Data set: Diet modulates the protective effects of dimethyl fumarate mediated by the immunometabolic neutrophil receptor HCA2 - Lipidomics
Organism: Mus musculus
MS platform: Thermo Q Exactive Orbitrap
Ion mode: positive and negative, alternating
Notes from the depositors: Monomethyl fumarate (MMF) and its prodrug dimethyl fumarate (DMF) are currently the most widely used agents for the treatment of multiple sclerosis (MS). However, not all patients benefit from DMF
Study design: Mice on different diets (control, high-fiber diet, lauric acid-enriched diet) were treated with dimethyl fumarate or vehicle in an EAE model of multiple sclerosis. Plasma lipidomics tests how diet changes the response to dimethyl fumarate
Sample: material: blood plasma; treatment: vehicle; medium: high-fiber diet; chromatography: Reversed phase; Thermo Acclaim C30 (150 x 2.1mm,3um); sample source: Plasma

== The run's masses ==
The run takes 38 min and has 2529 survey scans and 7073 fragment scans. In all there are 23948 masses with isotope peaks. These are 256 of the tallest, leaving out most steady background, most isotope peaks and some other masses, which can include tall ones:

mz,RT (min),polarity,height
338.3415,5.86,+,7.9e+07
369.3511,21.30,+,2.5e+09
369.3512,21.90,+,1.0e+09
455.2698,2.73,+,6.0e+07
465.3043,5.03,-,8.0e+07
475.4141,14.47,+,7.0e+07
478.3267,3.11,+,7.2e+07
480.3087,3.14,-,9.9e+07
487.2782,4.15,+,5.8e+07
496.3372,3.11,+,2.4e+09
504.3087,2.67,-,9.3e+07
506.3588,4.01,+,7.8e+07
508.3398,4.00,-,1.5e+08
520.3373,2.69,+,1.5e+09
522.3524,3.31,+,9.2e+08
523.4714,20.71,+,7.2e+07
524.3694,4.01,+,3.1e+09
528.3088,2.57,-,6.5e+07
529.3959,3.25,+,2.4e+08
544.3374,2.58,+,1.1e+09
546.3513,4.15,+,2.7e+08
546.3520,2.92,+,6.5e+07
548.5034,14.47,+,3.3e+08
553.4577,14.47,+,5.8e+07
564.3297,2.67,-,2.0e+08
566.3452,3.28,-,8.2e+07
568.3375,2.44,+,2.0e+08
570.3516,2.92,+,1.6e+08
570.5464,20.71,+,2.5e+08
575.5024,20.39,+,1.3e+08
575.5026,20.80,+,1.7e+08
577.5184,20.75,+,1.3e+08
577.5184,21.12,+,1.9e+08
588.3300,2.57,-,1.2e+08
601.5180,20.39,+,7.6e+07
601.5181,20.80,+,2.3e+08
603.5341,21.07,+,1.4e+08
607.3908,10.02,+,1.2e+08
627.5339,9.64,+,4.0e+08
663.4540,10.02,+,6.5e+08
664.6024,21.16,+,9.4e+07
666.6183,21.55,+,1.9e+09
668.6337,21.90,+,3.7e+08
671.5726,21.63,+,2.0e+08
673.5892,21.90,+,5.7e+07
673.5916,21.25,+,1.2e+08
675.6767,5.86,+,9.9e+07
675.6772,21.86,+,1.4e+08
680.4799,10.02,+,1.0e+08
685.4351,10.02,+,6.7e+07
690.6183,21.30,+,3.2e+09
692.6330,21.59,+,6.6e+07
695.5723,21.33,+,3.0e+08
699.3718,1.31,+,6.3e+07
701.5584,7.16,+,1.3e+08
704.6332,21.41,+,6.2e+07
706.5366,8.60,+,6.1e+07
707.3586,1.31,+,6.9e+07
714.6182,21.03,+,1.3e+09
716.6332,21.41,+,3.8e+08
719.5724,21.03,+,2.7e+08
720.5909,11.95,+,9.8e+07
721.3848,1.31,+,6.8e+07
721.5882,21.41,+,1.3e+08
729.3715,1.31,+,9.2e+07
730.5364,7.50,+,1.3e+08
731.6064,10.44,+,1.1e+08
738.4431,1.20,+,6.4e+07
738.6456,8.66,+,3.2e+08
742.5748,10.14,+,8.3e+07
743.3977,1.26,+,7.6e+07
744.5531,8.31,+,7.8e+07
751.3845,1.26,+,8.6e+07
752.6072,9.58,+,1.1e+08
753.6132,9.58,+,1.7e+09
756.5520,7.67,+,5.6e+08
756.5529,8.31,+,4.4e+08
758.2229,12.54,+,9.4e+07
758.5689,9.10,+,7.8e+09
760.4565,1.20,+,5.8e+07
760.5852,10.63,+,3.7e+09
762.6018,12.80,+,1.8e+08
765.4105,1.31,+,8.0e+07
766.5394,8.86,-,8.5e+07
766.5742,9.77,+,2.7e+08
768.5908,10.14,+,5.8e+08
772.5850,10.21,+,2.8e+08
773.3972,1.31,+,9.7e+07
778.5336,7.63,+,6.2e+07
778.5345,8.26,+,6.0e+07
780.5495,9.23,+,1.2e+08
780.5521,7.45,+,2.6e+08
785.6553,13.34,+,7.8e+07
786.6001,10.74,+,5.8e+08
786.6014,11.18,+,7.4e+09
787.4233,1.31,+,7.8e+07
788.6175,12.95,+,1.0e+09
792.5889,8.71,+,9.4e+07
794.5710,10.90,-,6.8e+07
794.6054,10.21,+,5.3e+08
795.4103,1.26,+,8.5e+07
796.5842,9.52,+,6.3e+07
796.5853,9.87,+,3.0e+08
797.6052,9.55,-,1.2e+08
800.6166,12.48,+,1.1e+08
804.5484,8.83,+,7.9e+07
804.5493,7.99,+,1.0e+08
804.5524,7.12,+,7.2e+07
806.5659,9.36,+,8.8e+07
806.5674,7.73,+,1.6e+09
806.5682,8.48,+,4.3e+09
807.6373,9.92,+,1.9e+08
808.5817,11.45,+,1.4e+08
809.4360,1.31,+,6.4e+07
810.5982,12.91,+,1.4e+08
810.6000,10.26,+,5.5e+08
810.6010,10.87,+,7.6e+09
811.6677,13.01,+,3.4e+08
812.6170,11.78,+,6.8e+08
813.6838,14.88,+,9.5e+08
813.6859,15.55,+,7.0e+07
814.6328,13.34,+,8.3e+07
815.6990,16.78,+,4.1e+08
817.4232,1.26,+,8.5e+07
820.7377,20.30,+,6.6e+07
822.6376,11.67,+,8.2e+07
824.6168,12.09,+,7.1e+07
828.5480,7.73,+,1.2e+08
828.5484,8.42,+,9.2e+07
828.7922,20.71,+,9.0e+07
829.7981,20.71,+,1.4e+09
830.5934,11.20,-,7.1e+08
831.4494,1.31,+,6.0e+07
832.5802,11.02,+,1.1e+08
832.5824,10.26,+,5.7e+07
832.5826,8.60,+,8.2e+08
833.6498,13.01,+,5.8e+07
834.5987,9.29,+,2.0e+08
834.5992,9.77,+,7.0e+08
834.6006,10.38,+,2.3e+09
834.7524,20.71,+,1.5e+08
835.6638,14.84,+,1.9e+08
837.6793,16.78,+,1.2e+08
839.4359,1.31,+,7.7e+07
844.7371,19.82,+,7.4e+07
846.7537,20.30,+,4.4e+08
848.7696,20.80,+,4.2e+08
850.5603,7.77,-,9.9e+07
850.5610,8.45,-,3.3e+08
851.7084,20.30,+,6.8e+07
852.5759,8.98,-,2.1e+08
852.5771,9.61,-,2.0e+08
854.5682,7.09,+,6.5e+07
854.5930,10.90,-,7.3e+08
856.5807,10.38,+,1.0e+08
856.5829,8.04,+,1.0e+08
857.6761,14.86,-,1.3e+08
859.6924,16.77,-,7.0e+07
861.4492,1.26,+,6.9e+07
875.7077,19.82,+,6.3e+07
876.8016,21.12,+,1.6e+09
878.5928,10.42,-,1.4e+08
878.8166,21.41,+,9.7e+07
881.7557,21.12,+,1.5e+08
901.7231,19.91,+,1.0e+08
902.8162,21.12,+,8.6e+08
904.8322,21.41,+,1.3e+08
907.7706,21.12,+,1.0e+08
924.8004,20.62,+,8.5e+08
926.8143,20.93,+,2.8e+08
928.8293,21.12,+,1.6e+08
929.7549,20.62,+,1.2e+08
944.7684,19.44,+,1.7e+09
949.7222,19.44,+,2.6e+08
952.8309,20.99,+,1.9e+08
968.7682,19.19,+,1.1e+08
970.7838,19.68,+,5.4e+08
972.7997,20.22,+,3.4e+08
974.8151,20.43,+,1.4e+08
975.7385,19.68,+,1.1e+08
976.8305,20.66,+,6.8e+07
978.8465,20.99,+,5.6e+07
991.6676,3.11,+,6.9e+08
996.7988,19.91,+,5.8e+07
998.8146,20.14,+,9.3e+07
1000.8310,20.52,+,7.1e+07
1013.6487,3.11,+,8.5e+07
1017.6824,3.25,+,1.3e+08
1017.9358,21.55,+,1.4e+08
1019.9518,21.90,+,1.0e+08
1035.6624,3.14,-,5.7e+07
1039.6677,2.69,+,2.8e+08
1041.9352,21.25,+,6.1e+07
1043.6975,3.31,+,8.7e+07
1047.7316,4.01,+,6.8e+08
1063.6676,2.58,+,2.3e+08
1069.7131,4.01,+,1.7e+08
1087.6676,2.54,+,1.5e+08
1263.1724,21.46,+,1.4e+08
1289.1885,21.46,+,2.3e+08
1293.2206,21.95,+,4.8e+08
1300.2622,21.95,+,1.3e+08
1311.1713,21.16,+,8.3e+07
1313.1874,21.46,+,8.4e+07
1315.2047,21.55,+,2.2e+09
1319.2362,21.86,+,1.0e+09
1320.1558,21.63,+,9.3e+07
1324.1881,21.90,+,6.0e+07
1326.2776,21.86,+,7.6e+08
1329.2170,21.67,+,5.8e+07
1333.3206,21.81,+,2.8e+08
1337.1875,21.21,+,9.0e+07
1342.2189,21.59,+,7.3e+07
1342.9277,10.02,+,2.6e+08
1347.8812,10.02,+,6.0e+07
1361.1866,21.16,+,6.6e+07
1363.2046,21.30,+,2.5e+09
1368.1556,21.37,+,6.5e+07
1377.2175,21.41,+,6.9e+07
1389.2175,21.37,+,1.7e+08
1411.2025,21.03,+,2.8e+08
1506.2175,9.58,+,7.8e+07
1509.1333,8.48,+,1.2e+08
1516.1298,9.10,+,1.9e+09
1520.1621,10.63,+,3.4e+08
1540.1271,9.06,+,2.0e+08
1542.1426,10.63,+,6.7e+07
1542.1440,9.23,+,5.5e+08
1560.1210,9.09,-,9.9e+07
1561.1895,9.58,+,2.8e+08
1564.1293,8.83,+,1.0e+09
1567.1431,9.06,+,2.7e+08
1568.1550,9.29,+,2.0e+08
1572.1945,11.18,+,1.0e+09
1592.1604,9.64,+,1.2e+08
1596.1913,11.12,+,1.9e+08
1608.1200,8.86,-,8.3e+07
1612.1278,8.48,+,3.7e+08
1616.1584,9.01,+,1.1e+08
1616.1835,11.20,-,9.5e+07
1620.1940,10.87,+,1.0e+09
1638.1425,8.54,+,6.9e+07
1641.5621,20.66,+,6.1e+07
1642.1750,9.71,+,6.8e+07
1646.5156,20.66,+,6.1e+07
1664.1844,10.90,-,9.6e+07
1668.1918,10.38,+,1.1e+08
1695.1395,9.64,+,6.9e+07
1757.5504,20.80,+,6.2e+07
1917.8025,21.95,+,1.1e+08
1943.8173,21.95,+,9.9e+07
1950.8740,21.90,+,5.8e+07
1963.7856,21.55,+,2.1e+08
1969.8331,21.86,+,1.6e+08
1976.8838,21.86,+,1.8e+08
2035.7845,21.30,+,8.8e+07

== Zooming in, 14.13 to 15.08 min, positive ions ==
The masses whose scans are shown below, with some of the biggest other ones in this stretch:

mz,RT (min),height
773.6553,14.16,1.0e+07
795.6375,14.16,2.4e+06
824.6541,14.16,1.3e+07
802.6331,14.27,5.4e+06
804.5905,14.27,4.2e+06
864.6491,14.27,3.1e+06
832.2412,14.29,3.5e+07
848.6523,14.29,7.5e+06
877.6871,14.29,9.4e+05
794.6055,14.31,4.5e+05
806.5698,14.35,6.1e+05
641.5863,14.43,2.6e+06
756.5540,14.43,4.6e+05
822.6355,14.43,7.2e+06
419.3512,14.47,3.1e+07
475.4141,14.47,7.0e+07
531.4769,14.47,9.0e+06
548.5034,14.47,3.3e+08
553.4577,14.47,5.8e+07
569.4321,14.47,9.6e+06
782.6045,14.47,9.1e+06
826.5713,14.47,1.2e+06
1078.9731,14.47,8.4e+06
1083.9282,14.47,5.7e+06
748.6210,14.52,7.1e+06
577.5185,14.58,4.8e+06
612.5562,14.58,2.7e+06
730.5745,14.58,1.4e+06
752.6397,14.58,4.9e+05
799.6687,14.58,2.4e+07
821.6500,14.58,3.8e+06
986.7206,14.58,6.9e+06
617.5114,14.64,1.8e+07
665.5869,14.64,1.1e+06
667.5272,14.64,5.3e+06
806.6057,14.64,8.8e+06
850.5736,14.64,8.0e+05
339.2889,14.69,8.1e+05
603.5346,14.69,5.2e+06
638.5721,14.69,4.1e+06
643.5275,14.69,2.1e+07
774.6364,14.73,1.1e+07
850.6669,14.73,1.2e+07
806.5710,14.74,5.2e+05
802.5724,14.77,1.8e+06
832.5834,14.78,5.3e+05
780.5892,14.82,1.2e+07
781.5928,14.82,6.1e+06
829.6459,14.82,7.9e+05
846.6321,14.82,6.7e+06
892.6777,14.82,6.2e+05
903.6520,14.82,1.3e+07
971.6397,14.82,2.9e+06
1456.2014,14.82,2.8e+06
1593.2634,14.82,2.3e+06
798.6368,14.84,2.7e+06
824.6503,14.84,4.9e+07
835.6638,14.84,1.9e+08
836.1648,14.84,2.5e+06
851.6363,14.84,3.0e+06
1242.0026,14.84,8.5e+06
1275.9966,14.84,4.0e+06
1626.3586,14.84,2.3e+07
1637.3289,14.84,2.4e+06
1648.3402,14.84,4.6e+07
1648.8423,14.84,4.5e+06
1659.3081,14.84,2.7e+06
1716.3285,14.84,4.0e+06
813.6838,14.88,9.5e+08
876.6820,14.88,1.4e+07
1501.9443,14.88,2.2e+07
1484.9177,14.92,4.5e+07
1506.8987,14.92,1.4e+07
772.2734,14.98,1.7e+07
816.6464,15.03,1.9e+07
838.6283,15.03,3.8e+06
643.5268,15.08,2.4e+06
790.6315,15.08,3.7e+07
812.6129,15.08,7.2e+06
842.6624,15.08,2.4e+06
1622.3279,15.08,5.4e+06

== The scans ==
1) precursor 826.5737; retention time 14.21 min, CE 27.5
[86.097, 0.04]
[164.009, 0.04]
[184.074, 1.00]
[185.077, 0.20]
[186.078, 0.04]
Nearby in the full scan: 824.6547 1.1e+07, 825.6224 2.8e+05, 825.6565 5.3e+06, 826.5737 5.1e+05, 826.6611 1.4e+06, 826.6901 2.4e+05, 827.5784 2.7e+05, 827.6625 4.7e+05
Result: The ion is C47H82NNaO7P+. Another ion of the same compound would help confirm this.
Peak formulas, by exact mass:
86.097 C5H12N+
164.009 C2H8NNaO4P+

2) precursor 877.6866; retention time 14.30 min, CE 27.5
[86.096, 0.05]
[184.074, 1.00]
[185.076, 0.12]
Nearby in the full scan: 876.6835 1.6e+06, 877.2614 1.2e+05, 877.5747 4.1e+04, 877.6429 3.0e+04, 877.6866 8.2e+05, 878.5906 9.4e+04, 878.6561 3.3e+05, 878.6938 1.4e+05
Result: Likely the lipid PC O-44:6 (C52H94NO7P, [M+H]+). What was isolated is the M+1 isotope of that ion.

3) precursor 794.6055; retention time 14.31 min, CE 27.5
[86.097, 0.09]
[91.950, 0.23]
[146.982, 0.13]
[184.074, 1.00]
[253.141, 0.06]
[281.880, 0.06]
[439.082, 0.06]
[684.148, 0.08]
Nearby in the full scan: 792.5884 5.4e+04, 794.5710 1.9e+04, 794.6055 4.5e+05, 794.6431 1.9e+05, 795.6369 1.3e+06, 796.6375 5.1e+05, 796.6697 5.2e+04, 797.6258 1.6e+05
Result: Tentative composition C44H86NNaO7P+. Another ion of the same compound would help confirm this.
Peak formulas, by exact mass:
86.097 C5H12N+
146.982 C2H5NaO4P+
253.141 C12H22NaO4+

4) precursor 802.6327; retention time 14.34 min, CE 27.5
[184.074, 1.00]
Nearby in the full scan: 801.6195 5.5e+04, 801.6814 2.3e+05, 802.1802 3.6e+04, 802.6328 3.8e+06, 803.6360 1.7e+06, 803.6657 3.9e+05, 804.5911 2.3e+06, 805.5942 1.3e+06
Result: Lipid PC 37:1 (C45H88NO8P, [M+H]+); chains and positions are not fixed.
Peak formulas, by exact mass:
184.074 C5H15NO4P+

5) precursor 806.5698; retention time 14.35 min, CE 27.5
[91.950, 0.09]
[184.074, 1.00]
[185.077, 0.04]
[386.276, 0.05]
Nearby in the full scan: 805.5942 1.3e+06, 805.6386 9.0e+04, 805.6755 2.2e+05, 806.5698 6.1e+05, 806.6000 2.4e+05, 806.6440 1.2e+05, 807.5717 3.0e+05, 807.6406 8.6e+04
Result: Lipid PC 38:6 (C46H80NO8P, [M+H]+); chains and positions are not fixed.
Peak formulas, by exact mass:
184.074 C5H15NO4P+

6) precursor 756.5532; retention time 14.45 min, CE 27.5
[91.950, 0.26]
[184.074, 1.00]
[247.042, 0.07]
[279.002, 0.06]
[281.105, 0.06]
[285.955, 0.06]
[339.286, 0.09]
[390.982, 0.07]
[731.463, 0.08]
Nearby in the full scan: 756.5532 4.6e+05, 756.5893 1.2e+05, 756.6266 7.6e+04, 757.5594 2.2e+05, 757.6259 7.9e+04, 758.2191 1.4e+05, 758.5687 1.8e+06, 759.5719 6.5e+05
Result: phosphatidylcholine; PC 34:3; C42H78NO8P; [M+H]+.
Peak formulas, by exact mass:
184.074 C5H15NO4P+

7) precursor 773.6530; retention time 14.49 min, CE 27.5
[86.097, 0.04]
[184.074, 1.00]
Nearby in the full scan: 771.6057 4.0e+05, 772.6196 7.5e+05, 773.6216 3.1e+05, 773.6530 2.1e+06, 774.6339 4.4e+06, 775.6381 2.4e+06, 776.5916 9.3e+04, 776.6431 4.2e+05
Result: SM 39:1;O2, C44H89N2O6P, [M+H]+; sphingomyelin by its class-specific fragments.
Peak formulas, by exact mass:
86.097 C5H12N+
184.074 C5H15NO4P+

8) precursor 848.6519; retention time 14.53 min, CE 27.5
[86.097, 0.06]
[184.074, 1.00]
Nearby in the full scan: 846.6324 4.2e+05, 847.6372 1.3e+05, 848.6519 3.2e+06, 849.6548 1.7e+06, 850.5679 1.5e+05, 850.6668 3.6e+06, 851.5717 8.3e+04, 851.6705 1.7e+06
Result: Level 3: PC O-42:6 | C50H90NO7P | [M+H]+. Sum composition; the individual chains are not resolved.
Peak formulas, by exact mass:
86.097 C5H12N+
184.074 C5H15NO4P+

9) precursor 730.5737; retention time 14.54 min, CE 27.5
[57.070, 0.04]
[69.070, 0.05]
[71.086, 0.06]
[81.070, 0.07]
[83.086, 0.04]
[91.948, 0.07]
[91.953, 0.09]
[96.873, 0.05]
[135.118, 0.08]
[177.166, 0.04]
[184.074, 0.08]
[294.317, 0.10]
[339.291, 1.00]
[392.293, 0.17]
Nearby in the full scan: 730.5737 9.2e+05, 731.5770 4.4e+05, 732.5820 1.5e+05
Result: The ion is C41H81NO7P+. Class: Glycerophospholipids.
Peak formulas, by exact mass:
57.070 C4H9+
69.070 C5H9+
71.086 C5H11+
81.070 C6H9+
83.086 C6H11+
135.118 C10H15+
184.074 C5H15NO4P+
294.317 C20H40N+
339.291 C21H39O3+

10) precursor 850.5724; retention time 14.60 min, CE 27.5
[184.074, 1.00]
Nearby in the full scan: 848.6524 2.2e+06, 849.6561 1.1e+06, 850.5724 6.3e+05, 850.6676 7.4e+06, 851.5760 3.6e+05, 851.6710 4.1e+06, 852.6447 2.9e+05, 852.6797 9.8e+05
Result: Likely the lipid PC 38:3 (C46H86NO8P, [M+K]+). Another ion of the same compound would help confirm this. The spectrum may be mixed.

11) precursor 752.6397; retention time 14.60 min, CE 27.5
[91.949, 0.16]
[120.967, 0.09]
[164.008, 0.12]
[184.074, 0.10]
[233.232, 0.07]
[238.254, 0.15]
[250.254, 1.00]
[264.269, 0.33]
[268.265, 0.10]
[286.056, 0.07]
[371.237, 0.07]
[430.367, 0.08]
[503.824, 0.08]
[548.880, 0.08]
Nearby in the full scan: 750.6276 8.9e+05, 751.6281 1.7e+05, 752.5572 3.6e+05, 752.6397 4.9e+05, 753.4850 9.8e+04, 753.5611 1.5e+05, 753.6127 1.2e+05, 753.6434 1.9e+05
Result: Likely formula C45H87NO8 ([M+H-H2O]+, ion C45H86NO7+).
Peak formulas, by exact mass:
238.254 C16H32N+
250.254 C17H32N+
264.269 C18H34N+
268.265 C17H34NO+

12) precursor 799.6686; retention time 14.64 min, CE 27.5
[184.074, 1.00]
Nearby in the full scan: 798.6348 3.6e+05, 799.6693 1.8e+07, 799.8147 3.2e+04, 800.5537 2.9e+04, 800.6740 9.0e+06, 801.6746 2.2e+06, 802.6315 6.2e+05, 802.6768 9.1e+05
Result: Lipid SM 41:2;O2 (C46H91N2O6P, [M+H]+); chains and positions are not fixed.
Peak formulas, by exact mass:
184.074 C5H15NO4P+

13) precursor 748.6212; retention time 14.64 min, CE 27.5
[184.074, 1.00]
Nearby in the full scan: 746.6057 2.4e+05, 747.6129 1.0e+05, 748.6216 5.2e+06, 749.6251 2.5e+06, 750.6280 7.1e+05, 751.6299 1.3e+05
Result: Lipid PC O-34:0 (C42H86NO7P, [M+H]+); chains and positions are not fixed.
Peak formulas, by exact mass:
184.074 C5H15NO4P+

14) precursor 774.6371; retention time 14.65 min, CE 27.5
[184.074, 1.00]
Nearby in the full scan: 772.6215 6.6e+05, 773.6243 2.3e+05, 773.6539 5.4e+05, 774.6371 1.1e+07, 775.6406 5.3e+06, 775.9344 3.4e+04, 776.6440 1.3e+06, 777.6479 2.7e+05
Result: Lipid PC O-36:1 (C44H88NO7P, [M+H]+); chains and positions are not fixed.
Peak formulas, by exact mass:
184.074 C5H15NO4P+

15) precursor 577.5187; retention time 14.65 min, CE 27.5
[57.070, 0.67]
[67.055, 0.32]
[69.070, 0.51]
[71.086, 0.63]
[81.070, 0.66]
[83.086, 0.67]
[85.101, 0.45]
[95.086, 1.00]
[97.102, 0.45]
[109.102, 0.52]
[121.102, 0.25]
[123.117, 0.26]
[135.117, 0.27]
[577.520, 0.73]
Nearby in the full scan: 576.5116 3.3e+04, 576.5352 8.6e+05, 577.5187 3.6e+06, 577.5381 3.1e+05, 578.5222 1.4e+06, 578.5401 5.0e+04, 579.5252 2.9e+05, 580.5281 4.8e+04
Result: Tentative composition C37H69O4+.
Peak formulas, by exact mass:
57.070 C4H9+
67.055 C5H7+
69.070 C5H9+
71.086 C5H11+
81.070 C6H9+
83.086 C6H11+
85.101 C6H13+
95.086 C7H11+
97.102 C7H13+
109.102 C8H13+
121.102 C9H13+
123.117 C9H15+
135.117 C10H15+
577.520 C37H69O4+ precursor

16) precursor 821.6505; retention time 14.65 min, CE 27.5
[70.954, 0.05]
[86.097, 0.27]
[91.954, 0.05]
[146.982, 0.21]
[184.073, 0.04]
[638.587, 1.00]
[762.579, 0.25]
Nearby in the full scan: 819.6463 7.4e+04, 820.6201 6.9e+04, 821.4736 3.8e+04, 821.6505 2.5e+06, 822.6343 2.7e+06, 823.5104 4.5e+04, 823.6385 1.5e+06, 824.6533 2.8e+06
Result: Elutes with scan 12, and the two masses fit one molecule, C46H91N2O6P, as [M+H]+ there and [M+Na]+ here. Lipid SM 41:2;O2 (C46H91N2O6P, [M+Na]+); chains and positions are not fixed.
Peak formulas, by exact mass:
86.097 C5H12N+
146.982 C2H5NaO4P+
762.579 C43H82NNaO6P+ (loss of C3H9N)

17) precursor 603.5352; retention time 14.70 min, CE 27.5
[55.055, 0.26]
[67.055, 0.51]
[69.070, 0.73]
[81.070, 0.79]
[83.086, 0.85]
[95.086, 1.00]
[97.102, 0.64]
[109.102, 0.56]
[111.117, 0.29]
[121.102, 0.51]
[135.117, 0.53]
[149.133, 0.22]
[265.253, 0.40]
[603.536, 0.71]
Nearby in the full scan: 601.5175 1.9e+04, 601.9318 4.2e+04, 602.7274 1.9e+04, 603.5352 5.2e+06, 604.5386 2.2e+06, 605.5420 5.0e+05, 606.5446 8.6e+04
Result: Likely formula C39H72O5 ([M+H-H2O]+, ion C39H71O4+).
Peak formulas, by exact mass:
55.055 C4H7+
67.055 C5H7+
69.070 C5H9+
81.070 C6H9+
83.086 C6H11+
95.086 C7H11+
97.102 C7H13+
109.102 C8H13+
111.117 C8H15+
121.102 C9H13+
135.117 C10H15+
149.133 C11H17+
265.253 C18H33O+
603.536 C39H71O4+ precursor

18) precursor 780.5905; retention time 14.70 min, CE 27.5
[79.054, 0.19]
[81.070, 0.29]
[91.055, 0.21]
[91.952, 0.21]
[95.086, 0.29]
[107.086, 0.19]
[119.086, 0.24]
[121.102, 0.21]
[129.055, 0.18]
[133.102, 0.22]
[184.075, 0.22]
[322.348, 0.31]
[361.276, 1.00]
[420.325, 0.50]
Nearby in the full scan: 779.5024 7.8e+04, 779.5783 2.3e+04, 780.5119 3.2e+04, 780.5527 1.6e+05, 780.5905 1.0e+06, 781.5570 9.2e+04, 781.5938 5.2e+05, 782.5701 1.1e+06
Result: The ion is C45H83NO7P+. Class: Glycerophospholipids.
Peak formulas, by exact mass:
79.054 C6H7+
81.070 C6H9+
91.055 C7H7+
95.086 C7H11+
107.086 C8H11+
119.086 C9H11+
121.102 C9H13+
129.055 C6H9O3+
133.102 C10H13+
322.348 C22H44N+
361.276 C23H37O3+

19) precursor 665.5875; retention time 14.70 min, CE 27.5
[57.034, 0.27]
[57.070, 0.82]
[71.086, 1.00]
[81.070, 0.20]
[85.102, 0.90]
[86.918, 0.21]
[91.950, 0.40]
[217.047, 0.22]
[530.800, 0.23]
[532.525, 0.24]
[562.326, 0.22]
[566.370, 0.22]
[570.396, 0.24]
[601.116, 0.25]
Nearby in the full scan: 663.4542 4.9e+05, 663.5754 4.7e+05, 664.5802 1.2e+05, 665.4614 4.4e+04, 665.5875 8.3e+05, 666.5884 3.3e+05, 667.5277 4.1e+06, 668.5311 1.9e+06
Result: By mass alone: 85.102 C6H13+, 81.070 C6H9+, 71.086 C5H11+, 57.070 C4H9+, 57.034 C3H5O+. Tentative formulas, best first: C45H77O3+ 0.32.

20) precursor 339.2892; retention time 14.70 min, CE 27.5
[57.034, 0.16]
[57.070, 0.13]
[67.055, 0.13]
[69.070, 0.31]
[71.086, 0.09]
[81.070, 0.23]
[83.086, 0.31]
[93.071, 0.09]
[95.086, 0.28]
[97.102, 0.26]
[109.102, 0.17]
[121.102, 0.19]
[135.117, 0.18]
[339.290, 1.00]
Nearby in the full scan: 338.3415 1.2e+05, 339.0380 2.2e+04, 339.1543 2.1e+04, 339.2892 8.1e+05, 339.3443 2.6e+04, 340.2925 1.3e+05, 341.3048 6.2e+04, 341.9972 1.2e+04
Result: The ion is C21H39O3+. Class: Glycerolipids. Possibly formed in the source.
Peak formulas, by exact mass:
57.034 C3H5O+
57.070 C4H9+
67.055 C5H7+
69.070 C5H9+
71.086 C5H11+
81.070 C6H9+
83.086 C6H11+
93.071 C7H9+
95.086 C7H11+
97.102 C7H13+
109.102 C8H13+
121.102 C9H13+
135.117 C10H15+
339.290 C21H39O3+ precursor

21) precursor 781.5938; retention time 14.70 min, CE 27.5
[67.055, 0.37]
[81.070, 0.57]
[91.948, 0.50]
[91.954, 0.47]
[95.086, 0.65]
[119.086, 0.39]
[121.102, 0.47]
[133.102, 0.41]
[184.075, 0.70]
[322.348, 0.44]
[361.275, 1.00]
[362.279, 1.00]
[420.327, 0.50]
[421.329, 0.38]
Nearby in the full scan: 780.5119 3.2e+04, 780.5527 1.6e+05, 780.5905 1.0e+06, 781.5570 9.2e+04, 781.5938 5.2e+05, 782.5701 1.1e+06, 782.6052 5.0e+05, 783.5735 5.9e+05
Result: The ion is C45H83NO7P+. What was isolated is the M+1 isotope of that ion.

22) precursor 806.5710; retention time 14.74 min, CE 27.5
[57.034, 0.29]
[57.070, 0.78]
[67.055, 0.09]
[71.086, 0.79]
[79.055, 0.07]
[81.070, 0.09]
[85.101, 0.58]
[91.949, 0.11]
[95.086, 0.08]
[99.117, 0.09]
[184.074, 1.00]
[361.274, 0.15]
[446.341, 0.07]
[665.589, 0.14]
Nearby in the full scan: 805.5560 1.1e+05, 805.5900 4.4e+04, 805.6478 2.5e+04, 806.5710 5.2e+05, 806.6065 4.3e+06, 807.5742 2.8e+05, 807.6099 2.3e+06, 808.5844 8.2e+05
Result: Tentatively the lipid PC 38:6 (C46H80NO8P, [M+H]+). The spectrum may be mixed.
Peak formulas, by exact mass:
57.034 C3H5O+
57.070 C4H9+
67.055 C5H7+
71.086 C5H11+
79.055 C6H7+
81.070 C6H9+
85.101 C6H13+
95.086 C7H11+
99.117 C7H15+
184.074 C5H15NO4P+
361.274 C23H37O3+
446.341 C24H49NO4P+
665.589 C45H77O3+ (loss of CH4NO5P)

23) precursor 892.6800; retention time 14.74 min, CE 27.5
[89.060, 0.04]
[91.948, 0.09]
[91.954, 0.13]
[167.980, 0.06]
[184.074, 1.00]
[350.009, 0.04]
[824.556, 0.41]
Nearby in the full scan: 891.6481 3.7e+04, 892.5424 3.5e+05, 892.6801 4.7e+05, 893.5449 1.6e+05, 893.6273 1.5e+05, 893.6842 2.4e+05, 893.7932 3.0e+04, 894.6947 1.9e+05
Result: [M+H]+ of PC 44:5, C52H94NO8P (rule-based lipid annotation).
Peak formulas, by exact mass:
184.074 C5H15NO4P+

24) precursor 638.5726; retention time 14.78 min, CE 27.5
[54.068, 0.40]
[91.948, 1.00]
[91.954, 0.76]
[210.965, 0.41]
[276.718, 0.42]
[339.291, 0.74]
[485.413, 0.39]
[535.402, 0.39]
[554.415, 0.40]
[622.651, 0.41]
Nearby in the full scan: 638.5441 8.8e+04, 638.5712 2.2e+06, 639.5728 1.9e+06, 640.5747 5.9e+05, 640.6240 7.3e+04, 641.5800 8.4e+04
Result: Tentative composition C39H76NO5+. Some main peaks are unassigned, so the spectrum may be mixed.

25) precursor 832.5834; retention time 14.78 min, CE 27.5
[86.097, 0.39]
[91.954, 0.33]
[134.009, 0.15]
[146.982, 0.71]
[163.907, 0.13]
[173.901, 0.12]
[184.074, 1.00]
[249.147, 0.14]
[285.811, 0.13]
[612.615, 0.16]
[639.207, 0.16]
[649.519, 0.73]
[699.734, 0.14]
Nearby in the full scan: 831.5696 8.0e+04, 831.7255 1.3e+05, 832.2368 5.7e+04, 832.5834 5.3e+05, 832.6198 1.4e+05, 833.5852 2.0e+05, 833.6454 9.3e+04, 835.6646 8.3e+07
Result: Likely formula C48H82NO8P ([M+H]+, ion C48H83NO8P+). A better scan would help confirm this.
Peak formulas, by exact mass:
86.097 C5H12N+
134.009 C3H4NO5+
184.074 C5H15NO4P+
612.615 C42H78NO+

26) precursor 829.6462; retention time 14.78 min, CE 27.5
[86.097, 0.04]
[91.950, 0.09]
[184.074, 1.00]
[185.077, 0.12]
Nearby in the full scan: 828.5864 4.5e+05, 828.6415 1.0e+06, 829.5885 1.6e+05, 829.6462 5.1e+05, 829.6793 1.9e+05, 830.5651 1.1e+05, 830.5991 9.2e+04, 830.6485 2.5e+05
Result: Tentative composition C47H91NO8P+.

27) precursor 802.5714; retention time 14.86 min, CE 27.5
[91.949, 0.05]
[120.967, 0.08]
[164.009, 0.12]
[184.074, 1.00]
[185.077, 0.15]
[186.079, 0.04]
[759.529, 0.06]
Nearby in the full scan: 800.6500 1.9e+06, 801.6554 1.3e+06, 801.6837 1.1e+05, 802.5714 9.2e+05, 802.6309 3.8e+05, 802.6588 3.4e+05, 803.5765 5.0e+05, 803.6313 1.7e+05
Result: Tentative composition C45H82NNaO7P+. Another ion of the same compound would help confirm this.
Peak formulas, by exact mass:
164.009 C2H8NNaO4P+
759.529 C43H77NaO7P+ (loss of C2H5N)

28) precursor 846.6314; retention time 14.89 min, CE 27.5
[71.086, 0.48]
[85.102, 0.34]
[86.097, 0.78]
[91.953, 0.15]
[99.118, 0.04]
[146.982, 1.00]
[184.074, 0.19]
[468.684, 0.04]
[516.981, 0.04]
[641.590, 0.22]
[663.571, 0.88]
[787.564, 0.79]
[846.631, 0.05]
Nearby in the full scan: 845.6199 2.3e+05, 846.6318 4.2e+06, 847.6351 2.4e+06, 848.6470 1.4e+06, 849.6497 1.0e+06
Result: Likely the lipid PC O-40:4 (C48H90NO7P, [M+Na]+). Another ion of the same compound would help confirm this.
Peak formulas, by exact mass:
71.086 C5H11+
85.102 C6H13+
86.097 C5H12N+
99.118 C7H15+
146.982 C2H5NaO4P+
787.564 C45H81NaO7P+ (loss of C3H9N)
846.631 C48H90NNaO7P+ precursor

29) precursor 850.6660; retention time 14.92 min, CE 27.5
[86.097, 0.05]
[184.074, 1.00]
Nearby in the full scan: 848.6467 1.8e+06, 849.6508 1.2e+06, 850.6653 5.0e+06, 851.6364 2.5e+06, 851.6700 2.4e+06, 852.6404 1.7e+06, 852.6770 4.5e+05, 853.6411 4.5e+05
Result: ether phosphatidylcholine; PC O-42:5; C50H92NO7P; [M+H]+. Only the total of carbons and double bonds is known.
Peak formulas, by exact mass:
86.097 C5H12N+
184.074 C5H15NO4P+

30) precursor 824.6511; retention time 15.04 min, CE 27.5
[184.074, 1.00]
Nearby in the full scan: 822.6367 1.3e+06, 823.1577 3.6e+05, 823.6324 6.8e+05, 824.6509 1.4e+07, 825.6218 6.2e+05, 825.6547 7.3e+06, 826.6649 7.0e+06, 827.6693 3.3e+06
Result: Comes out with scan 28, and together they fit one molecule, C48H90NO7P, as [M+Na]+ there and [M+H]+ here. Lipid PC O-40:4 (C48H90NO7P, [M+H]+); chains and positions are not fixed.
Peak formulas, by exact mass:
184.074 C5H15NO4P+

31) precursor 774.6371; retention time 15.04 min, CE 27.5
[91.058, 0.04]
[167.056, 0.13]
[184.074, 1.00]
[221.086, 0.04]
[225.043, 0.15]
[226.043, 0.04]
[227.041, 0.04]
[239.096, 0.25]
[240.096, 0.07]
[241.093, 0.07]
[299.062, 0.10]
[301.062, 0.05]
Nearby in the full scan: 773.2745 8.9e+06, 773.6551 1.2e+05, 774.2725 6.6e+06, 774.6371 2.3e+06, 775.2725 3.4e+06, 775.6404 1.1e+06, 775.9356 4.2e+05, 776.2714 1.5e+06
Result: Lipid PC O-36:1 (C44H88NO7P, [M+H]+); chains and positions are not fixed.
Peak formulas, by exact mass:
184.074 C5H15NO4P+

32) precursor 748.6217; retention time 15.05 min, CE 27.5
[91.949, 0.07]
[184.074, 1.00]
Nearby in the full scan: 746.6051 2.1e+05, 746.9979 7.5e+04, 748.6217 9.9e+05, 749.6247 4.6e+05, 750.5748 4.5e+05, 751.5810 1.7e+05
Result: Lipid: PC O-34:0 (C42H86NO7P, [M+H]+).
Peak formulas, by exact mass:
184.074 C5H15NO4P+

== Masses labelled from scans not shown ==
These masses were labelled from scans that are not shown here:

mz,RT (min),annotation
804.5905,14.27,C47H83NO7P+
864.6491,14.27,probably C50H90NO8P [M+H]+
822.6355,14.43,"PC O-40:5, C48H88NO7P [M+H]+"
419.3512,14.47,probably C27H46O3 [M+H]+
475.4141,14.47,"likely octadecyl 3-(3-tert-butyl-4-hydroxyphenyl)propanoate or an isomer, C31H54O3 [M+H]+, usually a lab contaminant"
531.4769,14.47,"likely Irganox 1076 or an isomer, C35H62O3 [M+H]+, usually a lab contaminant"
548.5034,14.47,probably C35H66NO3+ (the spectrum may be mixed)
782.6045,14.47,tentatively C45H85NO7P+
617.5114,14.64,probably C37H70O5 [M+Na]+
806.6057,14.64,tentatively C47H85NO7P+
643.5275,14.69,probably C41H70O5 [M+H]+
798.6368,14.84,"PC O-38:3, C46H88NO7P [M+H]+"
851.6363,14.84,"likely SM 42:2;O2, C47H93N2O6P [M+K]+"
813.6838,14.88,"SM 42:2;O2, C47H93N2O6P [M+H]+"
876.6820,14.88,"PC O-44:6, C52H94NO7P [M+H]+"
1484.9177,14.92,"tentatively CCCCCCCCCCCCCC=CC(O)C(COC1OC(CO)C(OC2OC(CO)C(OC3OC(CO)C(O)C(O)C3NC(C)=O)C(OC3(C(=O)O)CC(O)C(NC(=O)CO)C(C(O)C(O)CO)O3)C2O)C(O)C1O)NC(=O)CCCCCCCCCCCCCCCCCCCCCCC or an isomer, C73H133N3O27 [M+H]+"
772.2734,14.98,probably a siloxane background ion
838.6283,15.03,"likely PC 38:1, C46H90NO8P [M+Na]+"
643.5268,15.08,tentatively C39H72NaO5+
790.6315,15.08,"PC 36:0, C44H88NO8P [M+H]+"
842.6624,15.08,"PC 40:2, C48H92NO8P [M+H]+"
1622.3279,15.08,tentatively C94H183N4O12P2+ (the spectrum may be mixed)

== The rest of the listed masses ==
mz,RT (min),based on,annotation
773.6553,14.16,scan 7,"SM 39:1;O2, C44H89N2O6P [M+H]+"
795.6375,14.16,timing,probably [M+Na]+ of the molecule that gives 773.6553 (SM 39:1;O2)
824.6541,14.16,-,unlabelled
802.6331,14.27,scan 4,"PC 37:1, C45H88NO8P [M+H]+"
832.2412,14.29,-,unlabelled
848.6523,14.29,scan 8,"PC O-42:6, C50H90NO7P [M+H]+"
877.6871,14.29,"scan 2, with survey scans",probably an isotope peak of 876.6833
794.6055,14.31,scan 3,tentatively C44H86NNaO7P+
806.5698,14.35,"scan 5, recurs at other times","PC 38:6, C46H80NO8P [M+H]+ (perhaps background, or a peak's tail)"
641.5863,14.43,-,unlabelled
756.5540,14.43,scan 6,"PC 34:3, C42H78NO8P [M+H]+"
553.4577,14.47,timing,"probably [M+Na]+ of the molecule that gives 531.4769 (likely Irganox 1076 or an isomer), usually a lab contaminant"
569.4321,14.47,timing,"probably [M+K]+ of the molecule that gives 531.4769 (likely Irganox 1076 or an isomer), usually a lab contaminant"
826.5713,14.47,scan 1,probably C47H82NNaO7P+
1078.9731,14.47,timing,probably [2M+NH4]+ of the molecule that gives 548.5034 (C35H62O3)
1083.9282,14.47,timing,"probably [2M+Na]+ of the molecule that gives 531.4769 (likely Irganox 1076 or an isomer), usually a lab contaminant"
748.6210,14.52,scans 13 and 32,"PC O-34:0, C42H86NO7P [M+H]+"
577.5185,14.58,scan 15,tentatively C37H69O4+
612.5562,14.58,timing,probably [M+NH4]+ of the molecule that gives 617.5114 (C37H70O5)
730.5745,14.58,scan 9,C41H81NO7P+
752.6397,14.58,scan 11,probably C45H87NO8 [M+H-H2O]+
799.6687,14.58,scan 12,"SM 41:2;O2, C46H91N2O6P [M+H]+"
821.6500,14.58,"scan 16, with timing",probably [M+Na]+ of the molecule that gives 799.6687 (SM 41:2;O2)
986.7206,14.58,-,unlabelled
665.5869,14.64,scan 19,unlabelled
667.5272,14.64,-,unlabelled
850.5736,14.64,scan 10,"likely PC 38:3, C46H86NO8P [M+K]+ (the spectrum may be mixed)"
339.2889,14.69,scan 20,C21H39O3+
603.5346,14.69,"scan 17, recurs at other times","probably C39H72O5 [M+H-H2O]+ (perhaps background, or a peak's tail)"
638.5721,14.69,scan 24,tentatively C39H76NO5+ (the spectrum may be mixed)
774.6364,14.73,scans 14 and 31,"PC O-36:1, C44H88NO7P [M+H]+"
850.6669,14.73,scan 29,"PC O-42:5, C50H92NO7P [M+H]+"
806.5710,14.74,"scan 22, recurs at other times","tentatively PC 38:6, C46H80NO8P [M+H]+ (the spectrum may be mixed) (perhaps background, or a peak's tail)"
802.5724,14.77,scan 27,tentatively C45H82NNaO7P+
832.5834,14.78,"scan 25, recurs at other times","probably C48H82NO8P [M+H]+ (perhaps background, or a peak's tail)"
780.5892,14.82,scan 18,C45H83NO7P+
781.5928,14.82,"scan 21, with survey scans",probably an isotope peak of 780.5892
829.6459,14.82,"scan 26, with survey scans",probably an isotope peak of 828.6429
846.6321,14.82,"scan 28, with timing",probably [M+Na]+ of the molecule that gives 824.6503 (PC O-40:4)
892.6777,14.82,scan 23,"PC 44:5, C52H94NO8P [M+H]+"
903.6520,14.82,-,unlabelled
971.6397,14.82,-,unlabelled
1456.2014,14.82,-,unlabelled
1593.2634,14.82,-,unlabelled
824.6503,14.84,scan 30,"PC O-40:4, C48H90NO7P [M+H]+"
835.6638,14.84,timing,probably [M+Na]+ of the molecule that gives 813.6838 (SM 42:2;O2)
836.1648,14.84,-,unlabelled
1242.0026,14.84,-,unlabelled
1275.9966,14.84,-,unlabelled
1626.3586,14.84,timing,probably [2M+H]+ of the molecule that gives 813.6838 (SM 42:2;O2)
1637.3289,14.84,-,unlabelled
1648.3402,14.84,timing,probably [2M+Na]+ of the molecule that gives 813.6838 (SM 42:2;O2)
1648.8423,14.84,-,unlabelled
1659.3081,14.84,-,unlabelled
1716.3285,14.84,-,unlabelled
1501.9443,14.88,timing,probably [M+NH4]+ of the molecule that gives 1484.9177 (C73H133N3O27)
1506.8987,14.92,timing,probably [M+Na]+ of the molecule that gives 1484.9177 (C73H133N3O27)
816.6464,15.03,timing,probably [M+H]+ of the molecule that gives 838.6283 (likely PC 38:1)
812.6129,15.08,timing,probably [M+Na]+ of the molecule that gives 790.6315 (PC 36:0)

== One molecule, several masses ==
- At 14.16 min, 2 masses probably come from one molecule, SM 39:1;O2 (C44H89N2O6P): 773.6553 [M+H]+ and 795.6375 [M+Na]+.
- At 14.47 min, 4 masses probably come from one molecule, likely Irganox 1076 or an isomer (C35H62O3), usually a lab contaminant: 531.4769 [M+H]+, 553.4577 [M+Na]+, 569.4321 [M+K]+ and 1083.9282 [2M+Na]+.
- At 14.47 min, 2 masses probably come from one molecule, C35H62O3: 548.5034 [M+NH4]+ and 1078.9731 [2M+NH4]+.
- At 14.58 min, 2 masses probably come from one molecule, SM 41:2;O2 (C46H91N2O6P): 799.6687 [M+H]+ and 821.6500 [M+Na]+.
- At 14.64 min, 2 masses probably come from one molecule, C37H70O5: 617.5114 [M+Na]+ and 612.5562 [M+NH4]+.
- At 14.84 min, 2 masses probably come from one molecule, PC O-40:4 (C48H90NO7P): 824.6503 [M+H]+ and 846.6321 [M+Na]+.
- At 14.88 min, 4 masses probably come from one molecule, SM 42:2;O2 (C47H93N2O6P): 813.6838 [M+H]+, 835.6638 [M+Na]+, 1626.3586 [2M+H]+ and 1648.3402 [2M+Na]+.
- At 14.92 min, 3 masses probably come from one molecule, tentatively CCCCCCCCCCCCCC=CC(O)C(COC1OC(CO)C(OC2OC(CO)C(OC3OC(CO)C(O)C(O)C3NC(C)=O)C(OC3(C(=O)O)CC(O)C(NC(=O)CO)C(C(O)C(O)CO)O3)C2O)C(O)C1O)NC(=O)CCCCCCCCCCCCCCCCCCCCCCC or an isomer (C73H133N3O27): 1484.9177 [M+H]+, 1506.8987 [M+Na]+ and 1501.9443 [M+NH4]+.
- At 15.03 min, 2 masses probably come from one molecule, likely PC 38:1 (C46H90NO8P): 838.6283 [M+Na]+ and 816.6464 [M+H]+.
- At 15.08 min, 2 masses probably come from one molecule, PC 36:0 (C44H88NO8P): 790.6315 [M+H]+ and 812.6129 [M+Na]+.